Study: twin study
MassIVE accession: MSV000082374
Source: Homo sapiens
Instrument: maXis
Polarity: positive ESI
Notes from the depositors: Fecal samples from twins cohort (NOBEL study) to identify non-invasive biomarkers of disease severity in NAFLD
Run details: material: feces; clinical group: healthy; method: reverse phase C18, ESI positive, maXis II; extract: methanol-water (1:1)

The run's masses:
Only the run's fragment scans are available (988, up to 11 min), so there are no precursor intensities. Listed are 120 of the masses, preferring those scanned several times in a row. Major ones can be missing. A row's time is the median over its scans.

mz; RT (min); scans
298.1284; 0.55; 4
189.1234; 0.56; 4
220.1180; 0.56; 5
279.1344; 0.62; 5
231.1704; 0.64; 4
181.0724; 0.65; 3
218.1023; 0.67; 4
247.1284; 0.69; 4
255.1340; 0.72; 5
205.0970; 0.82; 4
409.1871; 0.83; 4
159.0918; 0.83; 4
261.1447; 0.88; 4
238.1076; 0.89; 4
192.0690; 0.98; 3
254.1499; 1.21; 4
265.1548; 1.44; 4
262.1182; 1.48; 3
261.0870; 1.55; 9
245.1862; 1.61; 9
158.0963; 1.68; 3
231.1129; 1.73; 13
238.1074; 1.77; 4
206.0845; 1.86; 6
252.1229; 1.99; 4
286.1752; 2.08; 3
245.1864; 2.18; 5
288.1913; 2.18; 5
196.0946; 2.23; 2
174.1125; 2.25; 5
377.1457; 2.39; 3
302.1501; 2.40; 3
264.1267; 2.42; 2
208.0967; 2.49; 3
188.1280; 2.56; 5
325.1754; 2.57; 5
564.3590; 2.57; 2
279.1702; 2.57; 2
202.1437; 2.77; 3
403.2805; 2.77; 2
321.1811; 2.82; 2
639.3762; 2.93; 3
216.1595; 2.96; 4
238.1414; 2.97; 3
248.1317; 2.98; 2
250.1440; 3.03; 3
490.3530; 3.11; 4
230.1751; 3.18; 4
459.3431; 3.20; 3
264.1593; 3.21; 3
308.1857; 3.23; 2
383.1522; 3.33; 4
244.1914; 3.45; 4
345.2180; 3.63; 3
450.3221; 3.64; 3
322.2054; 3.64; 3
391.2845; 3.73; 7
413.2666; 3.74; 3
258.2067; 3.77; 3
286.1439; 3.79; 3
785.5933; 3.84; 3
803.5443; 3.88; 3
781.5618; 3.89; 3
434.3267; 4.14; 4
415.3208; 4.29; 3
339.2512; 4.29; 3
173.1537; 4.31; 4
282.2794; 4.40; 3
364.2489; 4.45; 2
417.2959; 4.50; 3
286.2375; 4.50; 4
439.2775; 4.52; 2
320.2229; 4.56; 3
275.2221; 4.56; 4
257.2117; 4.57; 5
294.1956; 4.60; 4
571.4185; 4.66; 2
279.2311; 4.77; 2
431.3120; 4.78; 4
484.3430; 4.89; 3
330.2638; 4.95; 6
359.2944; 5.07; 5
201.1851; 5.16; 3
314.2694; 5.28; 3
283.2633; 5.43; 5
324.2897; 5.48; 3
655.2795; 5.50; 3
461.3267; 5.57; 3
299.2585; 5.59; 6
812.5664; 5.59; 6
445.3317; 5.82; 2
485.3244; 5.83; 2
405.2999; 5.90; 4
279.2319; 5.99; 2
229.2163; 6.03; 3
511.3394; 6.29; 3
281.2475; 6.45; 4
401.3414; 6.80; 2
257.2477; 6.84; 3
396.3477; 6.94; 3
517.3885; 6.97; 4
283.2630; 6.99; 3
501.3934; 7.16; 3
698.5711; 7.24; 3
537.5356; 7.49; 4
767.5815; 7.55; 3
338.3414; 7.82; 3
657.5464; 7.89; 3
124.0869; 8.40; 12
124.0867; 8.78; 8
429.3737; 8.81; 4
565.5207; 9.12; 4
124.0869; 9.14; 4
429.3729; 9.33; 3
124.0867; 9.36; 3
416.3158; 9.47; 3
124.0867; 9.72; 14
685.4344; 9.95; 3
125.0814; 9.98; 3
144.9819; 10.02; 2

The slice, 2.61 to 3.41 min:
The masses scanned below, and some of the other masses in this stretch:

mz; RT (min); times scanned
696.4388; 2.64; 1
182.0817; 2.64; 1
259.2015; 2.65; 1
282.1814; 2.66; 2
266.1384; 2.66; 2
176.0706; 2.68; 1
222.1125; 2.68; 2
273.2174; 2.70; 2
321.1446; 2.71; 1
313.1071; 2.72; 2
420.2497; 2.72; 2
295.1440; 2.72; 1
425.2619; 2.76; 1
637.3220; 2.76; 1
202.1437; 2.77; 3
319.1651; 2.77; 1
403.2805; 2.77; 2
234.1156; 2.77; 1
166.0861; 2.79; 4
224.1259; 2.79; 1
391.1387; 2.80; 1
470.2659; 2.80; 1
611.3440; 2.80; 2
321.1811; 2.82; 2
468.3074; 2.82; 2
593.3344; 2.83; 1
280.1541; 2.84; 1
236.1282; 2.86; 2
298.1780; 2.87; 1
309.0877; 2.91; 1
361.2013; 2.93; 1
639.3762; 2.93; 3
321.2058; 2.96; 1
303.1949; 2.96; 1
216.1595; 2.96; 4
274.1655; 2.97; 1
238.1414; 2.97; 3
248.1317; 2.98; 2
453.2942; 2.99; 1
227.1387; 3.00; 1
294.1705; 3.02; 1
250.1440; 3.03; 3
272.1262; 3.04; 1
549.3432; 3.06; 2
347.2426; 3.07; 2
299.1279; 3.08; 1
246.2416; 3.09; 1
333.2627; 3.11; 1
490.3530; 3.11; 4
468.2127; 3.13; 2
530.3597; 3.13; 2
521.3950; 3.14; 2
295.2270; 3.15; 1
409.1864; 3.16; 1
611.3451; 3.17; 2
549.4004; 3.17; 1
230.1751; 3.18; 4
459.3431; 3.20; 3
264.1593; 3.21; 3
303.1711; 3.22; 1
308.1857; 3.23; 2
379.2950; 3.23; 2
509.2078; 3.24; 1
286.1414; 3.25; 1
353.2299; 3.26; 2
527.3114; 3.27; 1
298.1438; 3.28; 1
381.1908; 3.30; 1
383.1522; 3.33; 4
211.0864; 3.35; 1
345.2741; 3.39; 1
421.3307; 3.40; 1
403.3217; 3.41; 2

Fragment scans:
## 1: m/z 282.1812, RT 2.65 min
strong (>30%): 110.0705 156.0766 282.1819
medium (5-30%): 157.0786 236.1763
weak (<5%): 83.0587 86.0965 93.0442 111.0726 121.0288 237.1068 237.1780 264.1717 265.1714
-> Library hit: CCCCCCCC(=O)NC(Cc1c[nH]cn1)C(=O)O; C14H23N3O3; [M+H]+. The spectrum does not separate it from His-C8:0 (CCCCCCCC(=O)NC(Cc1ncc[nH]1)C(=O)O).
Peaks:
  110.0705 C5H8N3+
  156.0766 C6H10N3O2+
  236.1763 C13H22N3O+
  264.1717 C14H22N3O2+
  282.1819 C14H24N3O3+ (precursor)

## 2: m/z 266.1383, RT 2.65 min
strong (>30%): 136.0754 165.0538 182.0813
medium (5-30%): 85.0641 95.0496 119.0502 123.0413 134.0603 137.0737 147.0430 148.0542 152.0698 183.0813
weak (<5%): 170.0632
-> The ion is C14H20NO4+.
Peaks:
  85.0641 C5H9O+
  95.0496 C6H7O+
  134.0603 C8H8NO+
  136.0754 C8H10NO+
  147.0430 C9H7O2+
  152.0698 C8H10NO2+
  165.0538 C9H9O3+
  182.0813 C9H12NO3+
  183.0813 C13H11O+

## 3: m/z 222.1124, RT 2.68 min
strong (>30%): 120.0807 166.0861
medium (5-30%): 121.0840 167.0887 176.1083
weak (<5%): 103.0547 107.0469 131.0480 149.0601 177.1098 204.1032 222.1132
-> Level 2: C12H15NO3 | [M+H]+ | CCC(=O)NC(Cc1ccccc1)C(=O)O.
Peaks:
  120.0807 C8H10N+ phenylalanine immonium
  149.0601 C9H9O2+ (*C(Cc1ccccc1)C(=O)O)
  166.0861 C9H12NO2+ (*NC(Cc1ccccc1)C(=O)O)
  222.1132 C12H16NO3+ (precursor)

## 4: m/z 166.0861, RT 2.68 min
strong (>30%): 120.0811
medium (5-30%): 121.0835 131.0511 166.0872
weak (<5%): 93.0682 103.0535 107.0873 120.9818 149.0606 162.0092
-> The ion is C9H12NO2+. Class: Carboxylic acids and derivatives. May be an in-source fragment.
Peaks:
  120.0811 C8H10N+
  166.0872 C9H12NO2+ (precursor)

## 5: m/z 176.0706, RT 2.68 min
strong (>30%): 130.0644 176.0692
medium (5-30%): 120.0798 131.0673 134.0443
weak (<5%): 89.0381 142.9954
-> C10H10NO2+; most likely C10H9NO2 as [M+H]+. No structure assigned.
Peaks:
  120.0798 C8H10N+
  130.0644 C9H8N+
  176.0692 C10H10NO2+ (precursor)
Candidates for C10H9NO2 [M+H]+, with the chance of each:
  Indole-3-acetic acid, O=C(O)Cc1c[nH]c2ccccc12: 16%
  2-(1H-isoindol-1-yl)acetic acid, O=C(O)CC1N=Cc2ccccc21: 4%
  1H-indol-3-ylmethyl formate, O=COCc1c[nH]c2ccccc12: 4%
  not listed: 76%

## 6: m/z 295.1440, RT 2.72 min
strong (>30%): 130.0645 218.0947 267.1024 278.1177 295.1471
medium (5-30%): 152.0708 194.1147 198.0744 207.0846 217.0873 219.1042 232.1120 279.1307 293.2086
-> Best ion formula, uncertain: C18H19N2O2+.
Peaks:
  130.0645 C9H8N+
  152.0708 C8H10NO2+
  219.1042 C16H13N+•
  232.1120 C17H14N+
  278.1177 C18H16NO2+
  295.1471 C18H19N2O2+ (precursor)

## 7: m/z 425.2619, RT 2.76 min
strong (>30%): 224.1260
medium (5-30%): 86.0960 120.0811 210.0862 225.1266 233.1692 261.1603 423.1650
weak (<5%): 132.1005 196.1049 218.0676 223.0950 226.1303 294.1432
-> Best ion formula, uncertain: C20H38N2NaO6+. Another ion of the same compound would help confirm this.
Peaks:
  86.0960 C5H12N+
  120.0811 C8H10N+
  224.1260 C10H19NNaO3+

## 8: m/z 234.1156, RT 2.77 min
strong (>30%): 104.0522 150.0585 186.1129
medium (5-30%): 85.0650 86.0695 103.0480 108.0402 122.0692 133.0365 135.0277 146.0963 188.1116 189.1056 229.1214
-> Best ion formula, uncertain: C10H20NO3S+. This spectrum alone may not be enough to confirm it.
Peaks:
  85.0650 C5H9O+
  104.0522 C4H10NS+
  146.0963 C10H12N+
  150.0585 C5H12NO2S+
  186.1129 C9H16NO3+

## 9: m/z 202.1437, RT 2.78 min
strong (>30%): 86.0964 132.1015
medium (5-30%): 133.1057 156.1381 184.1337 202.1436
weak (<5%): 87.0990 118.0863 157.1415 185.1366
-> The ion is C10H20NO3+.
Peaks:
  86.0964 C5H12N+
  132.1015 C6H14NO2+
  156.1381 C9H18NO+
  184.1337 C10H18NO2+
  202.1436 C10H20NO3+ (precursor)

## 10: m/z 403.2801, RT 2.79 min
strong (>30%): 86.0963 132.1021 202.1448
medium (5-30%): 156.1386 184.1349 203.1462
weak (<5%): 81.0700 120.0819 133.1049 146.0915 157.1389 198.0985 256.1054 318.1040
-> Possibly a dimer of the ion at 202.1448. By mass alone: 156.1386 C9H18NO+, 132.1021 C6H14NO2+, 86.0963 C5H12N+. Often a marker: 86.0963 (leucine or isoleucine immonium); isomers are possible.

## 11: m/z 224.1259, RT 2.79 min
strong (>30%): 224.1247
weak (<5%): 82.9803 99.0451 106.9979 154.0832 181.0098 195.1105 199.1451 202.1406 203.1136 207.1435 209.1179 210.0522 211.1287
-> The ion is C10H19NNaO3+. Another ion of the same compound would help confirm this.

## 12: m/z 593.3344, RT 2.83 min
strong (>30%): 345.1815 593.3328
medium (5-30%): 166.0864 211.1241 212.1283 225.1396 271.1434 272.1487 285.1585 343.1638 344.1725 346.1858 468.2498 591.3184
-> C33H45N4O6+; most likely C33H44N4O6 as [M+H]+. No structure assigned. Class: Tetrapyrroles and derivatives.
Peaks:
  166.0864 C9H12NO2+
  212.1283 C11H18NO3+
  271.1434 C16H19N2O2+
  272.1487 C13H22NO5+
  343.1638 C19H23N2O4+
  344.1725 C19H24N2O4+•
  345.1815 C19H25N2O4+
  468.2498 C26H34N3O5+
  593.3328 C33H45N4O6+ (precursor)
Candidates for C33H44N4O6 [M+H]+, with the chance of each:
  CCC1=C(C)C(=O)NC1CC1=NC(=Cc2[nH]c(CC3NC(=O)C(CC)C3C)c(C)c2CCC(=O)O)C(CCC(=O)O)=C1C (in silico): 13%
  not listed: 87%

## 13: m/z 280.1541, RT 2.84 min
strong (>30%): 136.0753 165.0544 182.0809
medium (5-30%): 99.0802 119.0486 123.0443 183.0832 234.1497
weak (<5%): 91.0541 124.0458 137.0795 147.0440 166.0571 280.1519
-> C15H21NO4, [M+H]+, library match (level 2). SMILES CCCCCC(=O)NC(Cc1ccc(O)cc1)C(=O)O.
Peaks:
  91.0541 C7H7+ benzyl/tropylium
  99.0802 C6H11O+
  119.0486 C8H7O+
  123.0443 C7H7O2+
  136.0753 C8H10NO+ tyrosine immonium
  147.0440 C9H7O2+
  165.0544 C9H9O3+ (*C(Cc1ccc(O)cc1)C(=O)O)
  182.0809 C9H12NO3+
  234.1497 C14H20NO2+
  280.1519 C15H22NO4+ (precursor)

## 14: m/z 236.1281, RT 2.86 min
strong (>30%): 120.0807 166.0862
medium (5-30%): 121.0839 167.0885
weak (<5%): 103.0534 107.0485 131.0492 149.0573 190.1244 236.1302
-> C13H17NO3, seen as [M+H]+. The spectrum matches Phe-C4:0, CCCC(=O)NC(Cc1ccccc1)C(=O)O (MSI level 2).
Peaks:
  103.0534 C8H7+
  107.0485 C7H7O+
  120.0807 C8H10N+ phenylalanine immonium
  131.0492 C9H7O+
  166.0862 C9H12NO2+ (*NC(Cc1ccccc1)C(=O)O)
  236.1302 C13H18NO3+ (precursor)

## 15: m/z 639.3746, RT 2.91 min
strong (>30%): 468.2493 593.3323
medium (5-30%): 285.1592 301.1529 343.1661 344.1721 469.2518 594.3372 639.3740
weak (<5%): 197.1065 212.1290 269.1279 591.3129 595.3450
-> C35H51N4O7+; most likely C35H50N4O7 as [M+H]+. No structure assigned. Class: Tetrapyrroles and derivatives.
Peaks:
  212.1290 C11H18NO3+
  285.1592 C17H21N2O2+
  343.1661 C19H23N2O4+
  344.1721 C19H24N2O4+•
  468.2493 C26H34N3O5+
  593.3323 C33H45N4O6+
  639.3740 C35H51N4O7+ (precursor)

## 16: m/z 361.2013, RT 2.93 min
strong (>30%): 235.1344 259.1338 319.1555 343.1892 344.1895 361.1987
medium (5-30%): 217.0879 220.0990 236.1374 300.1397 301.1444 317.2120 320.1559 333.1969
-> Neutral losses: C3H6 to 319.1555, CO2 to 317.2120.

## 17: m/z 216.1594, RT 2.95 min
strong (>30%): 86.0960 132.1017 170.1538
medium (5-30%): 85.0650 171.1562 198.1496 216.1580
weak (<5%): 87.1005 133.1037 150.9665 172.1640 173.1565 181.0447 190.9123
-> C11H22NO3+; most likely C11H21NO3 as [M+H]+. No structure assigned.
Peaks:
  85.0650 C5H9O+
  86.0960 C5H12N+
  132.1017 C6H14NO2+
  170.1538 C10H20NO+
  198.1496 C11H20NO2+
  216.1580 C11H22NO3+ (precursor)
Candidates for C11H21NO3 [M+H]+, with the chance of each:
  4-methyl-2-(3-methylbutanoylamino)pentanoic acid, CC(C)CC(=O)NC(CC(C)C)C(=O)O (in silico): 5%
  4-methyl-2-(2-methylbutanoylamino)pentanoic acid, CCC(C)C(=O)NC(CC(C)C)C(=O)O: 5%
  not listed: 90%

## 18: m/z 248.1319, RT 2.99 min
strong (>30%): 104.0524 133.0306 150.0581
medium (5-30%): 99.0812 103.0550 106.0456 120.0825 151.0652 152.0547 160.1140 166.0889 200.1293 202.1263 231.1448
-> Neutral losses: CH2O2 to 202.1263, CH4S to 200.1293.

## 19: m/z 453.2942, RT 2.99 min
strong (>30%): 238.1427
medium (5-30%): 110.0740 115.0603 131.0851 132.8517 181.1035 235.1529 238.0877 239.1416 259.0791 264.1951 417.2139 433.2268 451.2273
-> Appears at about the same time as scan 17, and the two masses fit one molecule, C11H21NO3, as [M+H]+ there and [2M+Na]+ here. So this ion is probably C22H42N2NaO6+.
Peaks:
  131.0851 C10H11+
  238.1427 C13H20NO3+
  264.1951 C16H26NO2+

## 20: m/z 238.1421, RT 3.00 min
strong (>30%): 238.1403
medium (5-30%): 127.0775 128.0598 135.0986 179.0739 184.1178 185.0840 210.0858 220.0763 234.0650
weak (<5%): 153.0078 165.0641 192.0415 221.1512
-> Comes out with scan 17, and together they fit one molecule, C11H21NO3, as [M+H]+ there and [M+Na]+ here. That would make the ion C11H21NNaO3+.

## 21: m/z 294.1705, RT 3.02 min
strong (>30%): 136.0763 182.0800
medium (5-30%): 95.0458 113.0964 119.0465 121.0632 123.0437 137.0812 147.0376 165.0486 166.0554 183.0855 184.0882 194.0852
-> The ion is C16H24NO4+.

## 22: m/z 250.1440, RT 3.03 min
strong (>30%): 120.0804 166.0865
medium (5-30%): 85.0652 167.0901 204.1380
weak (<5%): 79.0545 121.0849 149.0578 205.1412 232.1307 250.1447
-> The ion is C14H20NO3+.
Peaks:
  85.0652 C5H9O+
  120.0804 C8H10N+
  166.0865 C9H12NO2+
  204.1380 C13H18NO+
  250.1447 C14H20NO3+ (precursor)

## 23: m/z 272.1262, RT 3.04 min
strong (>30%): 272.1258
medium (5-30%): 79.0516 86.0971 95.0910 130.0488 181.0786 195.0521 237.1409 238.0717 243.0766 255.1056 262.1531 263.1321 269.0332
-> Best ion formula, uncertain: C14H19NNaO3+. Another ion of the same compound would help confirm this.

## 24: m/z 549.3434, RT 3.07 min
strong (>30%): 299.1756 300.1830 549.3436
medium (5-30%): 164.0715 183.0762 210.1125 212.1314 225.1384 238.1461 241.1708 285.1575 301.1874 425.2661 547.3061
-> C32H45N4O4+; most likely C32H44N4O4 as [M+H]+. No structure assigned. A better scan would help confirm this.
Peaks:
  164.0715 C9H10NO2+
  183.0762 C8H11N2O3+
  210.1125 C11H16NO3+
  225.1384 C15H17N2+
  241.1708 C16H21N2+
  299.1756 C18H23N2O2+
  300.1830 C18H24N2O2+•
  425.2661 C25H35N3O3+•
  549.3436 C32H45N4O4+ (precursor)

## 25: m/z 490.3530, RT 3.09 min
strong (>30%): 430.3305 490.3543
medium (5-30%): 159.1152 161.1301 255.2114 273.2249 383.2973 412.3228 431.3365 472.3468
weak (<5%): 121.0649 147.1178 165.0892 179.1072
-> C29H48NO5+; most likely C29H47NO5 as [M+H]+. No structure assigned. A better scan would help confirm this.
Peaks:
  121.0649 C8H9O+
  147.1178 C11H15+
  179.1072 C11H15O2+
  255.2114 C19H27+
  430.3305 C27H44NO3+
  490.3543 C29H48NO5+ (precursor)

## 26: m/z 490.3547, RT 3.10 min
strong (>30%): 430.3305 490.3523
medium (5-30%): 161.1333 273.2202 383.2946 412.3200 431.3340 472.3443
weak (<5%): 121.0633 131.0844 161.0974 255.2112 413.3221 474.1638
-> The ion is C29H48NO5+. A better scan would help confirm this.
Peaks:
  161.1333 C12H17+
  255.2112 C19H27+
  273.2202 C19H29O+
  383.2946 C26H39O2+
  412.3200 C27H42NO2+
  430.3305 C27H44NO3+
  490.3523 C29H48NO5+ (precursor)

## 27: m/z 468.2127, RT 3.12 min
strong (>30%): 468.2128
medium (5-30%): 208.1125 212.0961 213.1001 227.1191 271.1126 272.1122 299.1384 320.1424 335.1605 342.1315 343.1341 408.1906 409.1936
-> Best ion formula, uncertain: C25H30N3O6+.
Peaks:
  208.1125 C15H14N+
  213.1001 C10H15NO4+•
  271.1126 C20H15O+
  272.1122 C12H18NO6+
  299.1384 C17H19N2O3+
  320.1424 C24H18N+
  335.1605 C17H23N2O5+
  343.1341 C23H19O3+
  408.1906 C23H26N3O4+
  468.2128 C25H30N3O6+ (precursor)

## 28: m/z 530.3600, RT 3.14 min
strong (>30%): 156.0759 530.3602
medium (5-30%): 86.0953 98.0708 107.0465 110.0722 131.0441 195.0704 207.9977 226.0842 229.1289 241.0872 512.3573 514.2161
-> Best ion formula, uncertain: C30H48N3O5+. A better scan would help confirm this.

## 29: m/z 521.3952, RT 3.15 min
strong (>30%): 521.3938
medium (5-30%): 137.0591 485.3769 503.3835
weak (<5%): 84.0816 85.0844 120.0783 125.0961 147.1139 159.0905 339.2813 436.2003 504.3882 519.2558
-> C30H53N2O5+; most likely C30H52N2O5 as [M+H]+. No structure assigned.

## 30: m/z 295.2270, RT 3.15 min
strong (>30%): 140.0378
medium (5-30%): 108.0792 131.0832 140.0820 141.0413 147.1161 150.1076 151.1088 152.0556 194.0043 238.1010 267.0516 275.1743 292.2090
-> Best ion formula, uncertain: C18H31O3+. Some main peaks are unassigned, so the spectrum may be mixed.

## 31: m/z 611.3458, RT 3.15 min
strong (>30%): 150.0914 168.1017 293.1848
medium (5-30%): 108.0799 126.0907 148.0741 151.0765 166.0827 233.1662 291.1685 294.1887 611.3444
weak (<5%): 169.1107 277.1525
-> Best ion formula, uncertain: C33H47N4O7+. A better scan would help confirm this.
Peaks:
  108.0799 C7H10N+
  126.0907 C7H12NO+
  150.0914 C9H12NO+
  166.0827 C4H12N3O4+
  168.1017 C9H14NO2+
  293.1848 C16H25N2O3+
  611.3444 C33H47N4O7+ (precursor)

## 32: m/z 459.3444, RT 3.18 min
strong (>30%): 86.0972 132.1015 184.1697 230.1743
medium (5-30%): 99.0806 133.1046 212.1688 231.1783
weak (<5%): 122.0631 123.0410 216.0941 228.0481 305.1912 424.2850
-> Possibly a dimer of the ion at 230.1743. By mass alone: 132.1015 C6H14NO2+, 99.0806 C6H11O+.

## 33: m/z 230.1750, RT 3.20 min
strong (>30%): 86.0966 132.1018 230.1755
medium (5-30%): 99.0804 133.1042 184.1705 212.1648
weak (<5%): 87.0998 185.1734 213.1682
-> The ion is C12H24NO3+.
Peaks:
  86.0966 C5H12N+
  99.0804 C6H11O+
  132.1018 C6H14NO2+
  184.1705 C11H22NO+
  212.1648 C12H22NO2+
  230.1755 C12H24NO3+ (precursor)

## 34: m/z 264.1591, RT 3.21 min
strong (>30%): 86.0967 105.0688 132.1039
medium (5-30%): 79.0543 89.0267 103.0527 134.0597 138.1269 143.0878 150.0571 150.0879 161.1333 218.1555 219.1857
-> The ion is C15H22NO3+. A better scan would help confirm this.

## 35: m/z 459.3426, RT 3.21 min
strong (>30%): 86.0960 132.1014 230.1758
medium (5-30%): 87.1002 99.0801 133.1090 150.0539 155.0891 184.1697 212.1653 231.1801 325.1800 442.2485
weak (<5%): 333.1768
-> Best ion formula, uncertain: C24H47N2O6+.
Peaks:
  86.0960 C5H12N+
  99.0801 C6H11O+
  132.1014 C6H14NO2+
  184.1697 C11H22NO+
  212.1653 C12H22NO2+
  230.1758 C12H24NO3+

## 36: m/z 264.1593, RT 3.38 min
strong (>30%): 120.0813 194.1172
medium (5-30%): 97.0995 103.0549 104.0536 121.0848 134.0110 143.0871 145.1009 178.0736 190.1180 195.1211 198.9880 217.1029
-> C15H22NO3+; most likely C15H21NO3 as [M+H]+. No structure assigned. A better scan would help confirm this.
Peaks:
  103.0549 C8H7+
  120.0813 C8H10N+
  145.1009 C11H13+
  194.1172 C11H16NO2+

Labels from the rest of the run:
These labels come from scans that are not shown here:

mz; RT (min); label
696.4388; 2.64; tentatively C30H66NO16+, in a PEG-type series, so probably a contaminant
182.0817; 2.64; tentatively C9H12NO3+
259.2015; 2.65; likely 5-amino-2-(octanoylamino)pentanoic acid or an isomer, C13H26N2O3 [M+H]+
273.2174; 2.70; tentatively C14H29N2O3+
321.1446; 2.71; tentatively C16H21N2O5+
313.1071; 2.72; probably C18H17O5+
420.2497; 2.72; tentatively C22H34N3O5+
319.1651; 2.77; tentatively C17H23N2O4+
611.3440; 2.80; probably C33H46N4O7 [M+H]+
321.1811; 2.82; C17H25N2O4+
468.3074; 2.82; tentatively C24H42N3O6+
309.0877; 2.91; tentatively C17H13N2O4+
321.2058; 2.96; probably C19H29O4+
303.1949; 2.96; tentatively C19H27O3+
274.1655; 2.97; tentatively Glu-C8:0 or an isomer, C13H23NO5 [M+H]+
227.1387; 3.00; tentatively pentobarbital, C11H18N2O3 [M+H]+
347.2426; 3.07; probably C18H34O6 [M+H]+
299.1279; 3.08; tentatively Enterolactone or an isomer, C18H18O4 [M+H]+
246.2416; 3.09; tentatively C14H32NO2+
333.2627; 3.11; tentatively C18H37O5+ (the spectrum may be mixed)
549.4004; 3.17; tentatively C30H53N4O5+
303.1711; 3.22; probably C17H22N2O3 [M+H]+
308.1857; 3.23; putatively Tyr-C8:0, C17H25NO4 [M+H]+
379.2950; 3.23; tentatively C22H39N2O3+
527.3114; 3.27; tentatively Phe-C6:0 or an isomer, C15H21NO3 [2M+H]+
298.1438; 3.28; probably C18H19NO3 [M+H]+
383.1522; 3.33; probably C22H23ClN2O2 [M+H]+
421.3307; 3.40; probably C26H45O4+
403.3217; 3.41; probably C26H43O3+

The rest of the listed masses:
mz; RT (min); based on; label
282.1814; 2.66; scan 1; putatively CCCCCCCC(=O)NC(Cc1c[nH]cn1)C(=O)O or an isomer, C14H23N3O3 [M+H]+
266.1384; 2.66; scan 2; C14H20NO4+
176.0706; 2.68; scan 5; probably C10H9NO2 [M+H]+
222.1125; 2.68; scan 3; putatively CCC(=O)NC(Cc1ccccc1)C(=O)O, C12H15NO3 [M+H]+
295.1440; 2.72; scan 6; tentatively C18H19N2O2+
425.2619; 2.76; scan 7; tentatively C20H38N2NaO6+
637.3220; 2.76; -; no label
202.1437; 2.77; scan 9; C10H20NO3+
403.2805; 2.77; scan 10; no label
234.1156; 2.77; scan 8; tentatively C10H20NO3S+
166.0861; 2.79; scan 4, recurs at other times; C9H12NO2+ (perhaps background, or a peak's tail)
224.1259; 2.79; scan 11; probably C10H19NNaO3+
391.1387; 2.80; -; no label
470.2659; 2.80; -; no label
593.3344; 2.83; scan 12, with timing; probably [M+H-H2O]+ of the molecule that gives 611.3440 (C33H46N4O7)
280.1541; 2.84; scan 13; putatively CCCCCC(=O)NC(Cc1ccc(O)cc1)C(=O)O, C15H21NO4 [M+H]+
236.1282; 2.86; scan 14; putatively Phe-C4:0, C13H17NO3 [M+H]+
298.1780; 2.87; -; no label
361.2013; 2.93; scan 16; no label
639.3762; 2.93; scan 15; probably C35H50N4O7 [M+H]+
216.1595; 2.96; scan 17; probably C11H21NO3 [M+H]+
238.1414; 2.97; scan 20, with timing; probably [M+Na]+ of the molecule that gives 216.1595 (C11H21NO3)
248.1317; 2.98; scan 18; no label
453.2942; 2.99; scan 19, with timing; probably [2M+Na]+ of the molecule that gives 216.1595 (C11H21NO3)
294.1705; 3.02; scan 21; probably C16H24NO4+
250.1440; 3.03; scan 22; C14H20NO3+
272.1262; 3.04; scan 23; tentatively C14H19NNaO3+
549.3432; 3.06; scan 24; probably C32H44N4O4 [M+H]+
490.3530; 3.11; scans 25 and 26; probably C29H47NO5 [M+H]+
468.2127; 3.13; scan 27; tentatively C25H30N3O6+
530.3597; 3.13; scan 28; tentatively C30H48N3O5+
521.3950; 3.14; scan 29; probably C30H52N2O5 [M+H]+
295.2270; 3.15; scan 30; tentatively C18H31O3+ (the spectrum may be mixed)
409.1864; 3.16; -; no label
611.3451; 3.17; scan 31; tentatively C33H47N4O7+
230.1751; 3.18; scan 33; C12H24NO3+
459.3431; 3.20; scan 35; tentatively C24H47N2O6+
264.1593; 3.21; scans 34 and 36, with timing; probably [M+H]+ of the molecule that gives 527.3114 (tentatively Phe-C6:0 or an isomer)
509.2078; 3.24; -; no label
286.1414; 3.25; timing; probably [M+Na]+ of the molecule that gives 527.3114 (tentatively Phe-C6:0 or an isomer)
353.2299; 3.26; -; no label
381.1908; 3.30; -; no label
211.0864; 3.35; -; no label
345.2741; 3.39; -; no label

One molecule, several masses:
- At 2.80 min, 2 masses probably come from one molecule, C33H46N4O7: 611.3440 [M+H]+ and 593.3344 [M+H-H2O]+.
- At 2.96 min, 3 masses probably come from one molecule, C11H21NO3: 216.1595 [M+H]+, 238.1414 [M+Na]+ and 453.2942 [2M+Na]+.
- At 3.27 min, 3 masses probably come from one molecule, tentatively Phe-C6:0 or an isomer (C15H21NO3): 527.3114 [2M+H]+, 264.1593 [M+H]+ and 286.1414 [M+Na]+.